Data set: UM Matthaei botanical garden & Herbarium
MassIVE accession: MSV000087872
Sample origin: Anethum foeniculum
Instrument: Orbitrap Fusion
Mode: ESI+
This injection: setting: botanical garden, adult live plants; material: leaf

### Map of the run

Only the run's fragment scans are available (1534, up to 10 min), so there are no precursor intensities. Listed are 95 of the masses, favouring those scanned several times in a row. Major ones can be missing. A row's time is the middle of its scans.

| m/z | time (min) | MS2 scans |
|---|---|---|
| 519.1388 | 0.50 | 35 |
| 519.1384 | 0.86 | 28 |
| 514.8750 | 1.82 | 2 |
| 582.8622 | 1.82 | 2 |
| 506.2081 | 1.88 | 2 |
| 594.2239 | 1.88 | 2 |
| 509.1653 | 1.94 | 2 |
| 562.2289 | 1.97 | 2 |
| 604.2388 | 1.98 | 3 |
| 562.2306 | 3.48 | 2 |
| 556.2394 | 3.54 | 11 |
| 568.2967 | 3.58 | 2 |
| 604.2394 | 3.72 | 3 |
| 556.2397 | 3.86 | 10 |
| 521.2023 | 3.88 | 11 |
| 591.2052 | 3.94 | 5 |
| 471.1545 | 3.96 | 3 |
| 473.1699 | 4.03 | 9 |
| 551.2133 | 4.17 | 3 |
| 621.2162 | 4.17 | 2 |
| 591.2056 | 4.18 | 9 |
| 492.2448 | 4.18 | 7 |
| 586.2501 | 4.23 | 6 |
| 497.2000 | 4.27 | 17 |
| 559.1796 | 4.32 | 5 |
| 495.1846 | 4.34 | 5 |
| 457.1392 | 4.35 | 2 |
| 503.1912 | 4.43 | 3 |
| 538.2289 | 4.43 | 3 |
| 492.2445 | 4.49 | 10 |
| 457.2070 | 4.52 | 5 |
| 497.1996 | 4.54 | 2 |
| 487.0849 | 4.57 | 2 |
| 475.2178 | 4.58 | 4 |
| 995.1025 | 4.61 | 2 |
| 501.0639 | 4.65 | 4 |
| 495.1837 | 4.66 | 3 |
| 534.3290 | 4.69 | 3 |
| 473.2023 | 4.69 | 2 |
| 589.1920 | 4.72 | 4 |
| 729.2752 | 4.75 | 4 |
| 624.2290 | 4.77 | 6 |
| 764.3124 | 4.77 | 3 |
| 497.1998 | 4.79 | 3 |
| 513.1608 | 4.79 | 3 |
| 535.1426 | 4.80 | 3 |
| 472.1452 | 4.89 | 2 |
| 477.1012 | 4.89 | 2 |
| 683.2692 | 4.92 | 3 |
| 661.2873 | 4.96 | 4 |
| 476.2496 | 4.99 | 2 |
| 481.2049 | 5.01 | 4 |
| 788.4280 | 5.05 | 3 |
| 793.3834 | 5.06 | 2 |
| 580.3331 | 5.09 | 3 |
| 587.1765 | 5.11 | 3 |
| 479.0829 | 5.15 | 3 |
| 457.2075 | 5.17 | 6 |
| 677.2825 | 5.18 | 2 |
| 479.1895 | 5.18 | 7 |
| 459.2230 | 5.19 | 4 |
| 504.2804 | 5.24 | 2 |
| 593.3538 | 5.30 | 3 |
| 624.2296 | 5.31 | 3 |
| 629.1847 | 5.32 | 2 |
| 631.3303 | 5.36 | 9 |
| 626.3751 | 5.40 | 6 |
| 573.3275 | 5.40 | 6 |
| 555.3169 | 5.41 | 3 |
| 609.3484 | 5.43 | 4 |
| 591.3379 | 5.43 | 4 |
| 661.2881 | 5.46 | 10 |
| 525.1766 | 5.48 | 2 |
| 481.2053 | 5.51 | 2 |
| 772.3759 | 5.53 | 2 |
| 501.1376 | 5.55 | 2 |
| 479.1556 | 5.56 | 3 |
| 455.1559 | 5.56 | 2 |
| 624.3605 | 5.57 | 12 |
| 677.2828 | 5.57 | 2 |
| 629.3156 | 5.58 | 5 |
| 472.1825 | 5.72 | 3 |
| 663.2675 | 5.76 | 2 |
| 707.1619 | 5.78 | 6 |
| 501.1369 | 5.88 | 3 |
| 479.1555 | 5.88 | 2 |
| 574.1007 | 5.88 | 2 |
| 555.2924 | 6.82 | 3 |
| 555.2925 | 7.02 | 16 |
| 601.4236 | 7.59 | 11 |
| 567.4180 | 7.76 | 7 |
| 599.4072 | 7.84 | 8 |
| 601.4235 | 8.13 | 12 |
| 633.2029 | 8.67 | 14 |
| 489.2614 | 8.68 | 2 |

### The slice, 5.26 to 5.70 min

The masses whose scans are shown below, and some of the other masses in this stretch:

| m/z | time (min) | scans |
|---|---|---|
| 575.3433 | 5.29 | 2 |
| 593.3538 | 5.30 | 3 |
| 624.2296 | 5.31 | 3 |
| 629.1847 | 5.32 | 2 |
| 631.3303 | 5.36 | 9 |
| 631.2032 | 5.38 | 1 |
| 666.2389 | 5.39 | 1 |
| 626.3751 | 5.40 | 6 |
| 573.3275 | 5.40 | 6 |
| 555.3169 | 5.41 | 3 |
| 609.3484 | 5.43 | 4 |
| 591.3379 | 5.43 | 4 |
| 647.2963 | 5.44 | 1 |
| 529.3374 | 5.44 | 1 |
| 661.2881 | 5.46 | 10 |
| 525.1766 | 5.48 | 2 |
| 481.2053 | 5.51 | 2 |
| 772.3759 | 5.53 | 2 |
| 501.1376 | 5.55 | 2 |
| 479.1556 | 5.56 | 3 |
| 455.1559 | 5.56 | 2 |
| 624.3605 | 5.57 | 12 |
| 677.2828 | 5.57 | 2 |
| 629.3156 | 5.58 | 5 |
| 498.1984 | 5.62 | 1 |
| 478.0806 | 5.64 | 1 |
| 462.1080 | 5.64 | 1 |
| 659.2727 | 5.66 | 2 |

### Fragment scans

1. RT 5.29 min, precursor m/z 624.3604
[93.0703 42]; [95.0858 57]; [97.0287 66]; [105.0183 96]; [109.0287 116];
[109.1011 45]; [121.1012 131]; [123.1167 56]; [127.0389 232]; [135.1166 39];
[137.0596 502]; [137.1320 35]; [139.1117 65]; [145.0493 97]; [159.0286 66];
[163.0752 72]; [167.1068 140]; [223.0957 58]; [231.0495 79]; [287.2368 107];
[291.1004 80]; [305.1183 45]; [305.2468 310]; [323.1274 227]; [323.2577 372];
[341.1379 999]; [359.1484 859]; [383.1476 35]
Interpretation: Best ion formula, uncertain: C29H54NO13+. This scan alone may not settle the call. (p = 0.67).
Fragment ions: 341.1379 C20H21O5+; 323.2577 C20H35O3+; 323.1274 C20H19O4+; 305.2468 C20H33O2+; 305.1183 C20H17O3+; 291.1004 C19H15O3+; 287.2368 C20H31O+; 231.0495 C9H11O7+; 223.0957 C12H15O4+; 167.1068 C10H15O2+; 163.0752 C10H11O2+; 159.0286 C6H7O5+; 145.0493 C6H9O4+; 139.1117 C9H15O+; 137.0596 C8H9O2+; 127.0389 C6H7O3+; 123.1167 C9H15+; 121.1012 C9H13+; 109.1011 C8H13+; 109.0287 C6H5O2+; 105.0183 C3H5O4+; 97.0287 C5H5O2+; 95.0858 C7H11+; 93.0703 C7H9+

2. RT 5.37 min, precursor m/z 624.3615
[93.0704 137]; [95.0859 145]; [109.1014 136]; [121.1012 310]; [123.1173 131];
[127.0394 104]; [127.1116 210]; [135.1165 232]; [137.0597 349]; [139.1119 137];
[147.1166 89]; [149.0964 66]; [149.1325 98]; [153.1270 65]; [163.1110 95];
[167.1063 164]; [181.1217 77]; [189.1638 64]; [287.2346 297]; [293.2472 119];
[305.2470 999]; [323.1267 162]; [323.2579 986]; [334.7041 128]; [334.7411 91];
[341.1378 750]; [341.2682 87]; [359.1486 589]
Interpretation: Best ion formula, uncertain: C29H54NO13+. This scan alone may not settle the call. (p = 0.68).
Fragment ions: 341.2682 C20H37O4+; 341.1378 C20H21O5+; 323.2579 C20H35O3+; 323.1267 C20H19O4+; 305.2470 C20H33O2+; 293.2472 C19H33O2+; 189.1638 C14H21+; 181.1217 C11H17O2+; 167.1063 C10H15O2+; 163.1110 C11H15O+; 153.1270 C10H17O+; 149.1325 C11H17+; 149.0964 C10H13O+; 147.1166 C11H15+; 139.1119 C9H15O+; 137.0597 C8H9O2+; 135.1165 C10H15+; 127.1116 C8H15O+; 127.0394 C6H7O3+; 123.1173 C9H15+; 121.1012 C9H13+; 109.1014 C8H13+; 95.0859 C7H11+; 93.0704 C7H9+

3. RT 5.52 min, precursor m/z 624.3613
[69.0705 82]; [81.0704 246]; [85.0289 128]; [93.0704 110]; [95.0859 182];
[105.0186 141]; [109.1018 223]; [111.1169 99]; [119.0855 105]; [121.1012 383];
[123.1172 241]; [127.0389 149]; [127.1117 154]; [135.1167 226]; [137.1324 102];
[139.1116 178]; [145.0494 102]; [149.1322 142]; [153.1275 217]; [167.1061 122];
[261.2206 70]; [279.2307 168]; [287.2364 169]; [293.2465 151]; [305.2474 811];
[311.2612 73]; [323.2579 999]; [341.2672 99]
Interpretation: Best ion formula, uncertain: C29H54NO13+. This scan alone may not settle the call. (p = 0.66).
Fragment ions: 341.2672 C20H37O4+; 323.2579 C20H35O3+; 305.2474 C20H33O2+; 293.2465 C19H33O2+; 287.2364 C20H31O+; 279.2307 C18H31O2+; 261.2206 C18H29O+; 167.1061 C10H15O2+; 153.1275 C10H17O+; 149.1322 C11H17+; 145.0494 C6H9O4+; 139.1116 C9H15O+; 137.1324 C10H17+; 135.1167 C10H15+; 127.1117 C8H15O+; 127.0389 C6H7O3+; 123.1172 C9H15+; 121.1012 C9H13+; 119.0855 C9H11+; 111.1169 C8H15+; 109.1018 C8H13+; 105.0186 C3H5O4+; 95.0859 C7H11+; 93.0704 C7H9+; 85.0289 C4H5O2+; 81.0704 C6H9+; 69.0705 C5H9+

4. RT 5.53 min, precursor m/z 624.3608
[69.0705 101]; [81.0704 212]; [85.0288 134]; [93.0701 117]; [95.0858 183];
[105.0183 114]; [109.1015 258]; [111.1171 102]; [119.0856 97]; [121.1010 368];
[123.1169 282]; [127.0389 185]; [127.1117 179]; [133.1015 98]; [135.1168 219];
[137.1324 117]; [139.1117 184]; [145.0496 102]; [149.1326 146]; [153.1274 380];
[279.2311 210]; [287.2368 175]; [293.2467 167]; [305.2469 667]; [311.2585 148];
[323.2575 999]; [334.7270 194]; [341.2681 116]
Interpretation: By mass alone: 149.1326 C11H17+, 137.1324 C10H17+, 135.1168 C10H15+, 133.1015 C10H13+, 123.1169 C9H15+, 121.1010 C9H13+, 119.0856 C9H11+, 111.1171 C8H15+, 109.1015 C8H13+, 105.0183 C3H5O4+, 95.0858 C7H11+, 93.0701 C7H9+, 85.0288 C4H5O2+, 81.0704 C6H9+, 69.0705 C5H9+. Tentative formulas, best first: C29H54NO13+ 0.31.

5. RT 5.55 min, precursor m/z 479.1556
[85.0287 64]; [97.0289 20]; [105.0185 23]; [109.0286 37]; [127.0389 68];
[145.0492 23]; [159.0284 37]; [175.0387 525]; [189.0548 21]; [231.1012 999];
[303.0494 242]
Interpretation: C23H27O11+; most likely C23H26O11 as [M+H]+. No structure assigned. (p = 0.96).
Fragment ions: 303.0494 C15H11O7+; 231.1012 C14H15O3+; 175.0387 C10H7O3+; 127.0389 C6H7O3+; 85.0287 C4H5O2+

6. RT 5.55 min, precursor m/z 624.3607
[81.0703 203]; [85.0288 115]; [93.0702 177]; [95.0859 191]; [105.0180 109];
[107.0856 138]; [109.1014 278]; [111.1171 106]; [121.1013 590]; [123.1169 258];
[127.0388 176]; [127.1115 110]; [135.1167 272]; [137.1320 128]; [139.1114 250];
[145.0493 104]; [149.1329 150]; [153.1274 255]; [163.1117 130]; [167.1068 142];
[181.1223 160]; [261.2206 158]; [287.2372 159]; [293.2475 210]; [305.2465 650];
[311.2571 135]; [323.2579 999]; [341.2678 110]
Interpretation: Best ion formula, uncertain: C29H54NO13+. This scan alone may not settle the call. (p = 0.58).
Fragment ions: 341.2678 C20H37O4+; 323.2579 C20H35O3+; 311.2571 C19H35O3+; 305.2465 C20H33O2+; 293.2475 C19H33O2+; 287.2372 C20H31O+; 261.2206 C18H29O+; 181.1223 C11H17O2+; 167.1068 C10H15O2+; 163.1117 C11H15O+; 153.1274 C10H17O+; 149.1329 C11H17+; 145.0493 C6H9O4+; 139.1114 C9H15O+; 137.1320 C10H17+; 135.1167 C10H15+; 127.1115 C8H15O+; 127.0388 C6H7O3+; 123.1169 C9H15+; 121.1013 C9H13+; 111.1171 C8H15+; 109.1014 C8H13+; 107.0856 C8H11+; 105.0180 C3H5O4+; 95.0859 C7H11+; 93.0702 C7H9+; 85.0288 C4H5O2+; 81.0703 C6H9+

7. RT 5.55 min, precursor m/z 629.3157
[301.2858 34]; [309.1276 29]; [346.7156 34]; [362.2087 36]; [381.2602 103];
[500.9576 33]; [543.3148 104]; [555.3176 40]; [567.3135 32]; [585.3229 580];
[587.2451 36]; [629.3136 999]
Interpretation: Composition C31H49O13+; not identified further. This scan alone may not settle the call.

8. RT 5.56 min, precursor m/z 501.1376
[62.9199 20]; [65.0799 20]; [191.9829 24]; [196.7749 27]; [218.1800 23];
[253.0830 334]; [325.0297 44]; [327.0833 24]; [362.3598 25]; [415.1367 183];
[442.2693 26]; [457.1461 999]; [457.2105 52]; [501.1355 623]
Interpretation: Comes out with scan 5, and together they fit one molecule, C23H26O11, as [M+H]+ there and [M+Na]+ here. The ion is then C23H26NaO11+.
Fragment ions: 501.1355 precursor; 457.1461 C22H26NaO9+; 415.1367 C20H24NaO8+; 253.0830 C14H14NaO3+

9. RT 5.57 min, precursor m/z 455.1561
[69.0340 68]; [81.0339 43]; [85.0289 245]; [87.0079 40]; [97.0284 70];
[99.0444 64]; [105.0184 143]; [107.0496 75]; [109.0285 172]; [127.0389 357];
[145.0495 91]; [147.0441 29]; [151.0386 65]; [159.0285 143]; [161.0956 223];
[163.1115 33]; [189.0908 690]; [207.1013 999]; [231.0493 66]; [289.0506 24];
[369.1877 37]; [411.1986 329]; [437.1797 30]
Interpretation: Best ion formula, uncertain: C21H27O11+. (p = 0.51).
Fragment ions: 231.0493 C9H11O7+; 207.1013 C12H15O3+; 189.0908 C12H13O2+; 161.0956 C11H13O+; 159.0285 C6H7O5+; 151.0386 C8H7O3+; 145.0495 C6H9O4+; 127.0389 C6H7O3+; 109.0285 C6H5O2+; 107.0496 C7H7O+; 105.0184 C3H5O4+; 99.0444 C5H7O2+; 97.0284 C5H5O2+; 87.0079 C3H3O3+; 85.0289 C4H5O2+; 81.0339 C5H5O+; 69.0340 C4H5O+

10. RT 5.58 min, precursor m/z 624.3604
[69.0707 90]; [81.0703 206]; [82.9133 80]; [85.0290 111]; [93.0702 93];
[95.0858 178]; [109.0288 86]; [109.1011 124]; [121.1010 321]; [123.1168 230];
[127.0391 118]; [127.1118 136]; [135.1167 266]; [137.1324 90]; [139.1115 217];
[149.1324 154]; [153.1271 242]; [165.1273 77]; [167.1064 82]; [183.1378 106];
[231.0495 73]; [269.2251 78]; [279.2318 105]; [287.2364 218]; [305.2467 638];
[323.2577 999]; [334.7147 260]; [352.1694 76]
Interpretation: By mass alone: 149.1324 C11H17+, 137.1324 C10H17+, 135.1167 C10H15+, 127.1118 C8H15O+, 127.0391 C6H7O3+, 123.1168 C9H15+, 121.1010 C9H13+, 109.1011 C8H13+, 109.0288 C6H5O2+, 95.0858 C7H11+, 93.0702 C7H9+, 85.0290 C4H5O2+, 81.0703 C6H9+, 69.0707 C5H9+. Tentative formulas, best first: C29H54NO13+ 0.39.

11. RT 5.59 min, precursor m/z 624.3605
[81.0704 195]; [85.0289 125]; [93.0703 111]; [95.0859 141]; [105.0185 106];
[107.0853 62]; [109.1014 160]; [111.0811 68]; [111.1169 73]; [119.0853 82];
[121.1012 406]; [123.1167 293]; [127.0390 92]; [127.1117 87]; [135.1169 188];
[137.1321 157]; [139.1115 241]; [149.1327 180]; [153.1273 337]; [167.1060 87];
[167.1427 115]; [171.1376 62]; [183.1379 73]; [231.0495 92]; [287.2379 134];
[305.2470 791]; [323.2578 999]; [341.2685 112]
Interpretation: By mass alone: 149.1327 C11H17+, 137.1321 C10H17+, 135.1169 C10H15+, 127.0390 C6H7O3+, 123.1167 C9H15+, 121.1012 C9H13+, 119.0853 C9H11+, 111.1169 C8H15+, 111.0811 C7H11O+, 109.1014 C8H13+, 107.0853 C8H11+, 105.0185 C3H5O4+, 95.0859 C7H11+, 93.0703 C7H9+, 85.0289 C4H5O2+, 81.0704 C6H9+. Tentative formulas, best first: C29H54NO13+ 0.43.

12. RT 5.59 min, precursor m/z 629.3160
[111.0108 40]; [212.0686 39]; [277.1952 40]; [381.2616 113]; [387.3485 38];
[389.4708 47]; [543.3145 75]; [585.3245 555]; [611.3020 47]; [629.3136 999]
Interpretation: Best ion formula, uncertain: C31H49O13+. This scan alone may not settle the call. (p = 0.72).
Fragment ions: 629.3136 precursor; 585.3245 C30H49O11+; 543.3145 C28H47O10+; 277.1952 C21H25+

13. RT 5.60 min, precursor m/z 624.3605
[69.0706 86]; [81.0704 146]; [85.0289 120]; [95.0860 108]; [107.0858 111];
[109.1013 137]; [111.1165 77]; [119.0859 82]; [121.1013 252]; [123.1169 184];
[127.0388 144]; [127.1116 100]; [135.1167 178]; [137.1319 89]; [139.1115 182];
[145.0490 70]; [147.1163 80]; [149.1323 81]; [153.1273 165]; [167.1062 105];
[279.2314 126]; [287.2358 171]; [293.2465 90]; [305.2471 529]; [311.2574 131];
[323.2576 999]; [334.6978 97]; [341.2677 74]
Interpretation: By mass alone: 149.1323 C11H17+, 147.1163 C11H15+, 137.1319 C10H17+, 135.1167 C10H15+, 123.1169 C9H15+, 121.1013 C9H13+, 119.0859 C9H11+, 111.1165 C8H15+, 109.1013 C8H13+, 107.0858 C8H11+, 95.0860 C7H11+, 85.0289 C4H5O2+, 81.0704 C6H9+, 69.0706 C5H9+. Tentative formulas, best first: C29H54NO13+ 0.38.

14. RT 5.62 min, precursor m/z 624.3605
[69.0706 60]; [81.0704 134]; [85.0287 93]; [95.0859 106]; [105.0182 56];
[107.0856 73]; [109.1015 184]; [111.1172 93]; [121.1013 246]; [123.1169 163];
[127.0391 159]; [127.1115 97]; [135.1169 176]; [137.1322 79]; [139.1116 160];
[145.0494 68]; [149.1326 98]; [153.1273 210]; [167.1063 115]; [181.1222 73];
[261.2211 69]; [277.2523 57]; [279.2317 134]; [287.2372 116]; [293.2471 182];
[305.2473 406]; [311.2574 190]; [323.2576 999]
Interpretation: By mass alone: 149.1326 C11H17+, 137.1322 C10H17+, 135.1169 C10H15+, 127.0391 C6H7O3+, 123.1169 C9H15+, 121.1013 C9H13+, 111.1172 C8H15+, 109.1015 C8H13+, 107.0856 C8H11+, 105.0182 C3H5O4+, 95.0859 C7H11+, 85.0287 C4H5O2+, 81.0704 C6H9+, 69.0706 C5H9+. Tentative formulas, best first: C29H54NO13+ 0.45.

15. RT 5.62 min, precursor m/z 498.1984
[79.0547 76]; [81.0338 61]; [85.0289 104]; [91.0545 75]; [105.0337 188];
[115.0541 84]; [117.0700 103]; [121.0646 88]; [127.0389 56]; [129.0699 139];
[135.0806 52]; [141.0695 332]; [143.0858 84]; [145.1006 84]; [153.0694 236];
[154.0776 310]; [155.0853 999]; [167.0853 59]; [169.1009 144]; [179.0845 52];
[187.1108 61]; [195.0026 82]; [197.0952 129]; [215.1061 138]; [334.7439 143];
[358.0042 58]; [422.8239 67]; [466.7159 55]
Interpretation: C23H32NO11+; most likely C23H28O11 as [M+NH4]+. No structure assigned. (p = 0.92).
Fragment ions: 215.1061 C14H15O2+; 169.1009 C13H13+; 167.0853 C13H11+; 155.0853 C12H11+; 154.0776 C12H10+•; 153.0694 C12H9+; 145.1006 C11H13+; 143.0858 C11H11+; 141.0695 C11H9+; 135.0806 C9H11O+; 129.0699 C10H9+; 127.0389 C6H7O3+; 121.0646 C8H9O+; 117.0700 C9H9+; 115.0541 C9H7+; 105.0337 C7H5O+; 91.0545 C7H7+; 85.0289 C4H5O2+; 81.0338 C5H5O+; 79.0547 C6H7+

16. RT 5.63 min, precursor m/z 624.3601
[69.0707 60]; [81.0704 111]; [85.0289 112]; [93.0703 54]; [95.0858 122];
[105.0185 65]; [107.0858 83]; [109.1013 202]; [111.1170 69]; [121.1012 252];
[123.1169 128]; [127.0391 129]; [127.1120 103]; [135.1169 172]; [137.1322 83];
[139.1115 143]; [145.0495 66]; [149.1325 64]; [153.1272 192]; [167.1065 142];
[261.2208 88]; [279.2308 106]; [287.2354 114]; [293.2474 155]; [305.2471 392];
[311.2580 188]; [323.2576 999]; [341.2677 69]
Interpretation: Tentative formulas, best first: C29H54NO13+ 0.59. Top candidate: [M+NH4]+ of C29H50O13. If C29H54NO13+: peaks explained: 341.2677 C20H37O4+, 323.2576 C20H35O3+, 311.2580 C19H35O3+, 305.2471 C20H33O2+, 293.2474 C19H33O2+, 279.2308 C18H31O2+, 261.2208 C18H29O+, 167.1065 C10H15O2+, 153.1272 C10H17O+, 149.1325 C11H17+, 145.0495 C6H9O4+, 139.1115 C9H15O+, 137.1322 C10H17+, 135.1169 C10H15+, 127.1120 C8H15O+, 127.0391 C6H7O3+, 123.1169 C9H15+, 121.1012 C9H13+, 111.1170 C8H15+, 109.1013 C8H13+, 107.0858 C8H11+, 105.0185 C3H5O4+, 95.0858 C7H11+, 93.0703 C7H9+, 85.0289 C4H5O2+, 81.0704 C6H9+, 69.0707 C5H9+.

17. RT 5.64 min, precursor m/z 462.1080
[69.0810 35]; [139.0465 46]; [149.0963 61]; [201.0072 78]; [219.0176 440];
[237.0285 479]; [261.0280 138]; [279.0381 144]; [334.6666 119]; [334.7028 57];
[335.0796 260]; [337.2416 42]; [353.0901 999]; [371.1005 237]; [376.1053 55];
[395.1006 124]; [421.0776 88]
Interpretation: By mass alone: 149.0963 C10H13O+.

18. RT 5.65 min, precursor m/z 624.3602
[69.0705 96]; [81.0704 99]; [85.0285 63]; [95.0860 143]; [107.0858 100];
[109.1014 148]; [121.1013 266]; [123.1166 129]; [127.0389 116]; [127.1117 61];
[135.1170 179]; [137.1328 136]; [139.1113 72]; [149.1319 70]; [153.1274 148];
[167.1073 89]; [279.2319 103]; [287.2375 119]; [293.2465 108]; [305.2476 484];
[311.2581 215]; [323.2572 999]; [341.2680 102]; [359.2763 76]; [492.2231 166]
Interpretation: By mass alone: 167.1073 C10H15O2+, 149.1319 C11H17+, 137.1328 C10H17+, 135.1170 C10H15+, 123.1166 C9H15+, 121.1013 C9H13+, 109.1014 C8H13+, 107.0858 C8H11+, 95.0860 C7H11+, 85.0285 C4H5O2+, 81.0704 C6H9+, 69.0705 C5H9+. Tentative formulas, best first: C29H54NO13+ 0.47.

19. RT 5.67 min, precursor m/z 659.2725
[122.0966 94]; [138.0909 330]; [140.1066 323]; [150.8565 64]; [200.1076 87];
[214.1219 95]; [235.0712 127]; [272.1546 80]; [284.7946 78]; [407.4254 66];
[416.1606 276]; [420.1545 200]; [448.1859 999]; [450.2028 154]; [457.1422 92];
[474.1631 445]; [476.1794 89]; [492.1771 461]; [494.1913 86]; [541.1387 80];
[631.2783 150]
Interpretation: Mass differences fit CO to 631.2783. By mass alone: 122.0966 C8H12N+.

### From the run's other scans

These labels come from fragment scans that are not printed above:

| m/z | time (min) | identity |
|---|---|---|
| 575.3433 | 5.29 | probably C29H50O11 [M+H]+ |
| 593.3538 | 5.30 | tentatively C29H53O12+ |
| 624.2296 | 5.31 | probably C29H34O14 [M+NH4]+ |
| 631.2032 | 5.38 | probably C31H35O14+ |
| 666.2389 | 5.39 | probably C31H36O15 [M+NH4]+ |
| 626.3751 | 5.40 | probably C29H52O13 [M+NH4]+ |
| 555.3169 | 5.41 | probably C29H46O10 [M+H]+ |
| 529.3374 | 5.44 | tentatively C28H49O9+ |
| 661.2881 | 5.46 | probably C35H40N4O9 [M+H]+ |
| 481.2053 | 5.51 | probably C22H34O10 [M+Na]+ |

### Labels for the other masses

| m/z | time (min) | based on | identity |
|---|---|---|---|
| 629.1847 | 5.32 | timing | probably [M+Na]+ of the molecule that gives 624.2296 (C29H34O14) |
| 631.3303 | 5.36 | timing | probably [M+Na]+ of the molecule that gives 626.3751 (C29H52O13) |
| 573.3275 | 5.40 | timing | probably [M+H-2H2O]+ of the molecule that gives 626.3751 (C29H52O13) |
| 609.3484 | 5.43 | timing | probably [M+H]+ of the molecule that gives 626.3751 (C29H52O13) |
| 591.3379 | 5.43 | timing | probably [M+H-H2O]+ of the molecule that gives 626.3751 (C29H52O13) |
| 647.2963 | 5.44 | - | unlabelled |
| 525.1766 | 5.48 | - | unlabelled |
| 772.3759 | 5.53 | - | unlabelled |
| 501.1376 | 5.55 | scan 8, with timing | probably [M+Na]+ of the molecule that gives 479.1556 (C23H26O11) |
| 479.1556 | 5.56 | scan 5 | probably C23H26O11 [M+H]+ |
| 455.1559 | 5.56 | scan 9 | tentatively C21H27O11+ |
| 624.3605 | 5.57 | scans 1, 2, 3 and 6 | tentatively C29H54NO13+ |
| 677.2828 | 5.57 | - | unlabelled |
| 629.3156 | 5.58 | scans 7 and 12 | probably C31H49O13+ |
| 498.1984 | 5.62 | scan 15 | probably C23H28O11 [M+NH4]+ |
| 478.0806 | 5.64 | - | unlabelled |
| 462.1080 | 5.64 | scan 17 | unlabelled |
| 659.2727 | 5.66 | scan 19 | unlabelled |

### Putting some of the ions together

- At 5.31 min, 2 masses probably come from one molecule, C29H34O14: 624.2296 [M+NH4]+ and 629.1847 [M+Na]+.
- At 5.40 min, 5 masses probably come from one molecule, C29H52O13: 626.3751 [M+NH4]+, 609.3484 [M+H]+, 631.3303 [M+Na]+, 591.3379 [M+H-H2O]+ and 573.3275 [M+H-2H2O]+.
- At 5.56 min, 2 masses probably come from one molecule, C23H26O11: 479.1556 [M+H]+ and 501.1376 [M+Na]+.